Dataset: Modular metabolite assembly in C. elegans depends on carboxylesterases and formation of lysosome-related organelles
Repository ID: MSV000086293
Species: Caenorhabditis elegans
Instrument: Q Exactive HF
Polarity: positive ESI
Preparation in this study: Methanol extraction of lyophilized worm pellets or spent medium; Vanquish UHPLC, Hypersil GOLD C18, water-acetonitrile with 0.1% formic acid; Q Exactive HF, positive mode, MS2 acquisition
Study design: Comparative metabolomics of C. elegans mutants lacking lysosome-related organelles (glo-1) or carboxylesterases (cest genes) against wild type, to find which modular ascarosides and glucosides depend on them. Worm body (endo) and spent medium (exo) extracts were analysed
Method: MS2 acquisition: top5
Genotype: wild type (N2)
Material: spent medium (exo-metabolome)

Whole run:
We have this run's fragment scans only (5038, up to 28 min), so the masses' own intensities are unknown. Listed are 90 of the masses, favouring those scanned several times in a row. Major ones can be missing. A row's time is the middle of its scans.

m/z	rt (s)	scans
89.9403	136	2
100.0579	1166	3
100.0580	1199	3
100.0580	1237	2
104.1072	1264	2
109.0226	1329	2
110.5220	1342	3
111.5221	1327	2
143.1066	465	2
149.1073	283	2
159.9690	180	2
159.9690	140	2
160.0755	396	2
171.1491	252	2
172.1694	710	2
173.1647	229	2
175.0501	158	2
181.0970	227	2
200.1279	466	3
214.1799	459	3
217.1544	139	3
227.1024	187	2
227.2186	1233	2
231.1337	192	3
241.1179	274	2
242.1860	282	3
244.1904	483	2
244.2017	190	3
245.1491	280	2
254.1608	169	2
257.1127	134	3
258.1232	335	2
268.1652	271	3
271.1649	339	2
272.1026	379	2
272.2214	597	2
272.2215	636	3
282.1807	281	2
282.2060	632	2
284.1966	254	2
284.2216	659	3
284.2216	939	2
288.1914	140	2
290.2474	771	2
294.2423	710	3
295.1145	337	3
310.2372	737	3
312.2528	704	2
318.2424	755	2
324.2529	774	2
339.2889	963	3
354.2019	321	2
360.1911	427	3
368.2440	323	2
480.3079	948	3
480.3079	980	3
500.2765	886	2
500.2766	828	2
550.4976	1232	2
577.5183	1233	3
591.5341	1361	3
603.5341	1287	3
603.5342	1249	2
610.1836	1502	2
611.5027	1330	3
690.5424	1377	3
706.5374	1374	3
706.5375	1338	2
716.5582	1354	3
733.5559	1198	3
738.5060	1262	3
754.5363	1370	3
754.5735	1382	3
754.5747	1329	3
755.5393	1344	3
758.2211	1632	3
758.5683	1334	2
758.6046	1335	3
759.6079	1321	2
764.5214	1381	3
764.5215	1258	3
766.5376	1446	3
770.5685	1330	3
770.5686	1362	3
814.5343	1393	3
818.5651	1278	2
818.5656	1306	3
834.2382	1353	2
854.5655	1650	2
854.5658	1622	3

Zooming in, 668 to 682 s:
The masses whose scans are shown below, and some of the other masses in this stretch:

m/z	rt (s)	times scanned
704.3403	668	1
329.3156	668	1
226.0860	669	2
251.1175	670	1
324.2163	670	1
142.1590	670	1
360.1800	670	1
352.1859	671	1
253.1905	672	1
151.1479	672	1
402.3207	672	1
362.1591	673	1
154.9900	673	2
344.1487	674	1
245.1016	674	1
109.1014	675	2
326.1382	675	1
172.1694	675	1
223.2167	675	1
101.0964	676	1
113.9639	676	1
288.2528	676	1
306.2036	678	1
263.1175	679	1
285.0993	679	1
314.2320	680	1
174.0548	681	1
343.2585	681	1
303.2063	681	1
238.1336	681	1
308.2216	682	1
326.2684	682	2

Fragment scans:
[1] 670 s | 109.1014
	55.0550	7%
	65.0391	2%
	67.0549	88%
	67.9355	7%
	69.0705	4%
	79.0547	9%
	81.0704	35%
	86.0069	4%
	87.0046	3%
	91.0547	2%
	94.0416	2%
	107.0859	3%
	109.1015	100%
Composition C8H13+; not identified further.
Peak formulas, by exact mass:
109.1015: C8H13+ (precursor)
81.0704: C6H9+ (loss of C2H4)
79.0547: C6H7+ (loss of C2H6)
69.0705: C5H9+ (loss of C3H4)
67.0549: C5H7+ (loss of C3H6)
55.0550: C4H7+ (loss of C4H6)

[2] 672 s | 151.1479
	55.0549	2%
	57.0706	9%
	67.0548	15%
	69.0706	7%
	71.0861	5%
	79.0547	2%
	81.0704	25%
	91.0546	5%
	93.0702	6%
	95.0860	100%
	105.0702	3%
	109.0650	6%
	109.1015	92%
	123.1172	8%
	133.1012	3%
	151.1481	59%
Composition C11H19+; not identified further.
Peak formulas, by exact mass:
151.1481: C11H19+ (precursor)
123.1172: C9H15+ (loss of C2H4)
109.1015: C8H13+ (loss of C3H6)
95.0860: C7H11+ (loss of C4H8)
93.0702: C7H9+ (loss of C4H10)
81.0704: C6H9+ (loss of C5H10)
71.0861: C5H11+ (loss of C6H8)
69.0706: C5H9+ (loss of C6H10)
67.0548: C5H7+ (loss of C6H12)
57.0706: C4H9+ (loss of C7H10)

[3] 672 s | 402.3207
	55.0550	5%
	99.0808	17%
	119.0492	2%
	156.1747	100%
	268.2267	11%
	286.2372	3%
Best ion formula, uncertain: C22H44NO5+.
Peak formulas, by exact mass:
156.1747: C10H22N+
99.0808: C6H11O+
55.0550: C4H7+

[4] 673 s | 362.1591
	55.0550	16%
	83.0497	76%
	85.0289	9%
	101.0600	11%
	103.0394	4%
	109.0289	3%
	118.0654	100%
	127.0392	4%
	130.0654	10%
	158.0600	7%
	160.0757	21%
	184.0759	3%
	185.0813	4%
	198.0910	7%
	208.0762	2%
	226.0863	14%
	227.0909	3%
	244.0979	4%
Ion C19H24NO6+, likely [M+H]+ of C19H23NO6; structure open. Class: Nucleoside and nucleotide analogues.
Peak formulas, by exact mass:
244.0979: C14H14NO3+ (loss of C5H10O3)
226.0863: C14H12NO2+ (loss of C5H12O4)
198.0910: C13H12NO+ (loss of C6H12O5)
160.0757: C10H10NO+
158.0600: C10H8NO+
130.0654: C9H8N+
118.0654: C8H8N+
101.0600: C5H9O2+
85.0289: C4H5O2+
83.0497: C5H7O+
55.0550: C4H7+
Candidates for C19H23NO6 [M+H]+, with the chance of each:
CC=C(C)C(=O)OCC1OC(n2ccc3ccccc32)C(O)C(O)C1O, p=52%
none of these, p=48%

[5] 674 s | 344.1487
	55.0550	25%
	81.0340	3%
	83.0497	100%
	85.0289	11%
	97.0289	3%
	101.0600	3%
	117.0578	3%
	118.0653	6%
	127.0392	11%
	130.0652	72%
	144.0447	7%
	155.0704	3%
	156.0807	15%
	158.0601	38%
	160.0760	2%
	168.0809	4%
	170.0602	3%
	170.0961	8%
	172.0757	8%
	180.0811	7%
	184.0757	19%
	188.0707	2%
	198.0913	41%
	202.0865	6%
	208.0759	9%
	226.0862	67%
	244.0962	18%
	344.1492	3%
Appears at about the same time as scan 4, and together they fit one molecule, C19H23NO6, as [M+H]+ there and [M+H-H2O]+ here. The ion is then C19H22NO5+.
Peak formulas, by exact mass:
344.1492: C19H22NO5+ (precursor)
226.0862: C14H12NO2+ (loss of C5H10O3)
208.0759: C14H10NO+ (loss of C5H12O4)
202.0865: C12H12NO2+ (loss of C7H10O3)
198.0913: C13H12NO+ (loss of C6H10O4)
184.0757: C12H10NO+ (loss of C7H12O4)
180.0811: C13H10N+ (loss of C6H12O5)
172.0757: C11H10NO+ (loss of C8H12O4)
170.0961: C12H12N+ (loss of C7H10O5)
168.0809: C12H10N+ (loss of C7H12O5)
158.0601: C10H8NO+ (loss of C9H14O4)
156.0807: C11H10N+ (loss of C8H12O5)
144.0447: C9H6NO+
130.0652: C9H8N+
127.0392: C6H7O3+
118.0653: C8H8N+
85.0289: C4H5O2+
83.0497: C5H7O+
55.0550: C4H7+

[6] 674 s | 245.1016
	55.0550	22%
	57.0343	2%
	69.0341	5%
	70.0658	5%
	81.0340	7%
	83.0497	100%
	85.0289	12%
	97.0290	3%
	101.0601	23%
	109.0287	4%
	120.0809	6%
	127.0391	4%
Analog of 2-methyl-3-[(2S,3R,4S,5S,6R)-3,4,5-trihydroxy-6-(hydroxymethyl)oxan-2-yl]oxypyran-4-one (Cc1occc(=O)c1OC1OC(CO)C(O)C(O)C1O); mass difference -43.9898, -CO2. That gives C11H16O6 ([M+H]+). Likely change: a carboxyl group missing. The scaffold is a hypothesis.
Peak formulas, by exact mass:
127.0391: C6H7O3+ (loss of C5H10O3)
109.0287: C6H5O2+ (loss of C5H12O4)
101.0601: C5H9O2+ (loss of C6H8O4)
97.0290: C5H5O2+ (loss of C6H12O4)
85.0289: C4H5O2+ (loss of C7H12O4)
83.0497: C5H7O+ (loss of C6H10O5)
81.0340: C5H5O+ (loss of C6H12O5)
69.0341: C4H5O+ (loss of C7H12O5)
57.0343: C3H5O+ (loss of C8H12O5)

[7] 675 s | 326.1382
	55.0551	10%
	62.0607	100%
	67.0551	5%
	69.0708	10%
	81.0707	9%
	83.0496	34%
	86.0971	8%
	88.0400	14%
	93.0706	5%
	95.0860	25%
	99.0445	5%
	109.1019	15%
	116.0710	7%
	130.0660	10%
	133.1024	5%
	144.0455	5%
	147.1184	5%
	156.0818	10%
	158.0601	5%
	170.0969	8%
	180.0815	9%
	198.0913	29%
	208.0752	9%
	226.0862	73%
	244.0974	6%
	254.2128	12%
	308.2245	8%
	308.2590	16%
Ranked ion formulas (unconfirmed): C19H20NO4+, score 0.88. Under C19H20NO4+: fragments: 244.0974 C14H14NO3+, 226.0862 C14H12NO2+, 198.0913 C13H12NO+, 180.0815 C13H10N+, 170.0969 C12H12N+, 158.0601 C10H8NO+, 156.0818 C11H10N+, 144.0455 C9H6NO+, 133.1024 C10H13+, 130.0660 C9H8N+, 116.0710 C5H10NO2+, 109.1019 C8H13+, 99.0445 C5H7O2+, 95.0860 C7H11+, 93.0706 C7H9+, 88.0400 C3H6NO2+, 86.0971 C5H12N+, 83.0496 C5H7O+, 81.0707 C6H9+, 69.0708 C5H9+, 67.0551 C5H7+, 62.0607 C2H8NO+, 55.0551 C4H7+.

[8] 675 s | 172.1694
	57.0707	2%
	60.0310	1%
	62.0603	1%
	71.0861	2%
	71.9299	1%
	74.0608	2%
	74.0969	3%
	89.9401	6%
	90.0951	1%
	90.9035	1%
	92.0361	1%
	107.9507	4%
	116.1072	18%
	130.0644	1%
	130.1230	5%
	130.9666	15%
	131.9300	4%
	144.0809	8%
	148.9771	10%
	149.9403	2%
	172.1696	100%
Ion C10H22NO+, likely [M+H]+ of C10H21NO; structure open.

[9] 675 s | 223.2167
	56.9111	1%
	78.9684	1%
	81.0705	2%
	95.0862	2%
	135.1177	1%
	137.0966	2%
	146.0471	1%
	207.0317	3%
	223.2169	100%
Best ion formula, uncertain: C14H27N2+.

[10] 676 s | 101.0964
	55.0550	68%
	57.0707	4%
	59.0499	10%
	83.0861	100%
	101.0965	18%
Ion C6H13O+, likely [M+H]+ of C6H12O; structure open.
Peak formulas, by exact mass:
101.0965: C6H13O+ (precursor)
83.0861: C6H11+ (loss of H2O)
59.0499: C3H7O+ (loss of C3H6)
55.0550: C4H7+ (loss of C2H6O)
Candidates for C6H12O [M+H]+, with the chance of each:
Ethyl isopropyl ketone, CCC(=O)C(C)C, p=12%
Methyl isobutyl ketone, CC(=O)CC(C)C, p=3%
none of these, p=85%

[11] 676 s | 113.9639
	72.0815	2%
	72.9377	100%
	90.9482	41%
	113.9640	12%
Reads as iron adduct ion (FeC2H4NO+).

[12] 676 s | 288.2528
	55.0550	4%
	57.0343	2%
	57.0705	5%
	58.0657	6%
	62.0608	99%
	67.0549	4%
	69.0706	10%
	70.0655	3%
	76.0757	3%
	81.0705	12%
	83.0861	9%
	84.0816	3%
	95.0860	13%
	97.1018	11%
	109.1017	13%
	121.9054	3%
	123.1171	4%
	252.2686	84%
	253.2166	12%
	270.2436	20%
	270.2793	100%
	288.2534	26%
Ion C16H34NO3+, likely [M+H]+ of C16H33NO3; structure open.
Peak formulas, by exact mass:
288.2534: C16H34NO3+ (precursor)
270.2436: C16H32NO2+ (loss of H2O)
253.2166: C16H29O2+ (loss of H2O + NH3)
109.1017: C8H13+
97.1018: C7H13+ (loss of C9H21NO3)
95.0860: C7H11+
83.0861: C6H11+
81.0705: C6H9+
69.0706: C5H9+
62.0608: C2H8NO+
58.0657: C3H8N+
57.0705: C4H9+
55.0550: C4H7+
Candidates for C16H33NO3 [M+H]+, with the chance of each:
3-hydroxy-N-(2-hydroxyethyl)tetradecanamide, CCCCCCCCCCCC(O)CC(=O)NCCO (in silico), p=13%
none of these, p=87%

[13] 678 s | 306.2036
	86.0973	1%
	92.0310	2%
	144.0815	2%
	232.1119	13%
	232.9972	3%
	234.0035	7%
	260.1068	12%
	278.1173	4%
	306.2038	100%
Composition C16H29NNaO3+; not identified further. This ion alone may not settle the call.

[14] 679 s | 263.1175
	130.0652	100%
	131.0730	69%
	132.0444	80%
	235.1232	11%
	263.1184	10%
Ion C17H15N2O+, likely [M+H]+ of C17H14N2O; structure open. Class: Indoles and derivatives.
Peak formulas, by exact mass:
263.1184: C17H15N2O+ (precursor)
235.1232: C16H15N2+ (loss of CO)
132.0444: C8H6NO+ (loss of C9H9N)
131.0730: C9H9N+•
130.0652: C9H8N+ (loss of C8H7NO)
Candidates for C17H14N2O [M+H]+, with the chance of each:
3-(1-methylindol-3-yl)-1,3-dihydroindol-2-one, Cn1cc(C2C(=O)Nc3ccccc32)c2ccccc21, p=17%
Cc1[nH]c2ccccc2c1C1C(=O)Nc2ccccc21 (in silico), p=15%
none of these, p=68%

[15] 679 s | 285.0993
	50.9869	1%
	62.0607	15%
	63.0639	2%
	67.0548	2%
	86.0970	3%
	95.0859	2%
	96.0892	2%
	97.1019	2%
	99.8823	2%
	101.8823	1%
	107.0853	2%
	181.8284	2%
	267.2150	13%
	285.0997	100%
Elutes with scan 14, and the two masses fit one molecule, C17H14N2O, as [M+H]+ there and [M+Na]+ here. So this ion is probably C17H14N2NaO+.

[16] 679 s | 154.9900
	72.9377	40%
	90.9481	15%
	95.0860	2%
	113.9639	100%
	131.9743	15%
Likely inorganic or metal-containing ion.

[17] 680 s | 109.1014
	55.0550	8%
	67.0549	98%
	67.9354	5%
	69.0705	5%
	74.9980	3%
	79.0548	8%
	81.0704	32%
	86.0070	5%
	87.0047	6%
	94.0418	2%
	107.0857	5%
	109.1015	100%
Composition C8H13+; not identified further.
Peak formulas, by exact mass:
109.1015: C8H13+ (precursor)
81.0704: C6H9+ (loss of C2H4)
79.0548: C6H7+ (loss of C2H6)
69.0705: C5H9+ (loss of C3H4)
67.0549: C5H7+ (loss of C3H6)
55.0550: C4H7+ (loss of C4H6)

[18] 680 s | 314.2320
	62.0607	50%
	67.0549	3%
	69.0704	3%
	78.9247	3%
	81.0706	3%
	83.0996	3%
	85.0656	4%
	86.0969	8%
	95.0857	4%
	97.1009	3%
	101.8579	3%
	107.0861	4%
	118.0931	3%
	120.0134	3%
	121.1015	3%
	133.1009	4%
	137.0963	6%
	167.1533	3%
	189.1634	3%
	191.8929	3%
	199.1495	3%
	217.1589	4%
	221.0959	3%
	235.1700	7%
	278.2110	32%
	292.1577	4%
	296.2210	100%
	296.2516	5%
Composition C17H32NO4+; not identified further.

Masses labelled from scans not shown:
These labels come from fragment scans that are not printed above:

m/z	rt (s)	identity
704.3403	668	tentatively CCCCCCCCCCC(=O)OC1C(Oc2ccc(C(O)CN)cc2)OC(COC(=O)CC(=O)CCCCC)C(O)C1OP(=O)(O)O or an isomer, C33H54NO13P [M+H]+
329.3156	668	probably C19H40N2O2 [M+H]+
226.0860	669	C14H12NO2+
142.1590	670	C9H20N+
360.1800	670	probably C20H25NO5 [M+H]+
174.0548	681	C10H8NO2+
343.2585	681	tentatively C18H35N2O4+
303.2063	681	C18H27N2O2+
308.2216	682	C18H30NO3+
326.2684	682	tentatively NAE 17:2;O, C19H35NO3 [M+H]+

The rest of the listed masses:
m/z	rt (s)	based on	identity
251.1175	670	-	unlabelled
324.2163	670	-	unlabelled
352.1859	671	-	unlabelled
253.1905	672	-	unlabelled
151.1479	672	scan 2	C11H19+
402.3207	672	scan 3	tentatively C22H44NO5+
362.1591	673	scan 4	probably C19H23NO6 [M+H]+
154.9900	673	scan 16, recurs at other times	probably an inorganic or metal-containing ion (perhaps background, or a peak's tail)
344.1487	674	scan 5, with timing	probably [M+H-H2O]+ of the molecule that gives 362.1591 (C19H23NO6)
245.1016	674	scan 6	probably C11H16O6 [M+H]+
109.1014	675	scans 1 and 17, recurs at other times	C8H13+ (perhaps background, or a peak's tail)
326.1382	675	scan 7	unlabelled
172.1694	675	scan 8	probably C10H21NO [M+H]+
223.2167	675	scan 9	tentatively C14H27N2+
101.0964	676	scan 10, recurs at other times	probably C6H12O [M+H]+ (perhaps background, or a peak's tail)
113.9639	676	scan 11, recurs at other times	probably an iron adduct ion (perhaps background, or a peak's tail)
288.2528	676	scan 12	probably C16H33NO3 [M+H]+
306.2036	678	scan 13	probably C16H29NNaO3+
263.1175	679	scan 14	probably C17H14N2O [M+H]+
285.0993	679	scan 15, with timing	probably [M+Na]+ of the molecule that gives 263.1175 (C17H14N2O)
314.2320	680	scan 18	probably C17H32NO4+
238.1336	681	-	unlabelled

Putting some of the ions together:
- At 673 s, 2 masses probably come from one molecule, C19H23NO6: 362.1591 [M+H]+ and 344.1487 [M+H-H2O]+.
- At 679 s, 2 masses probably come from one molecule, C17H14N2O: 263.1175 [M+H]+ and 285.0993 [M+Na]+.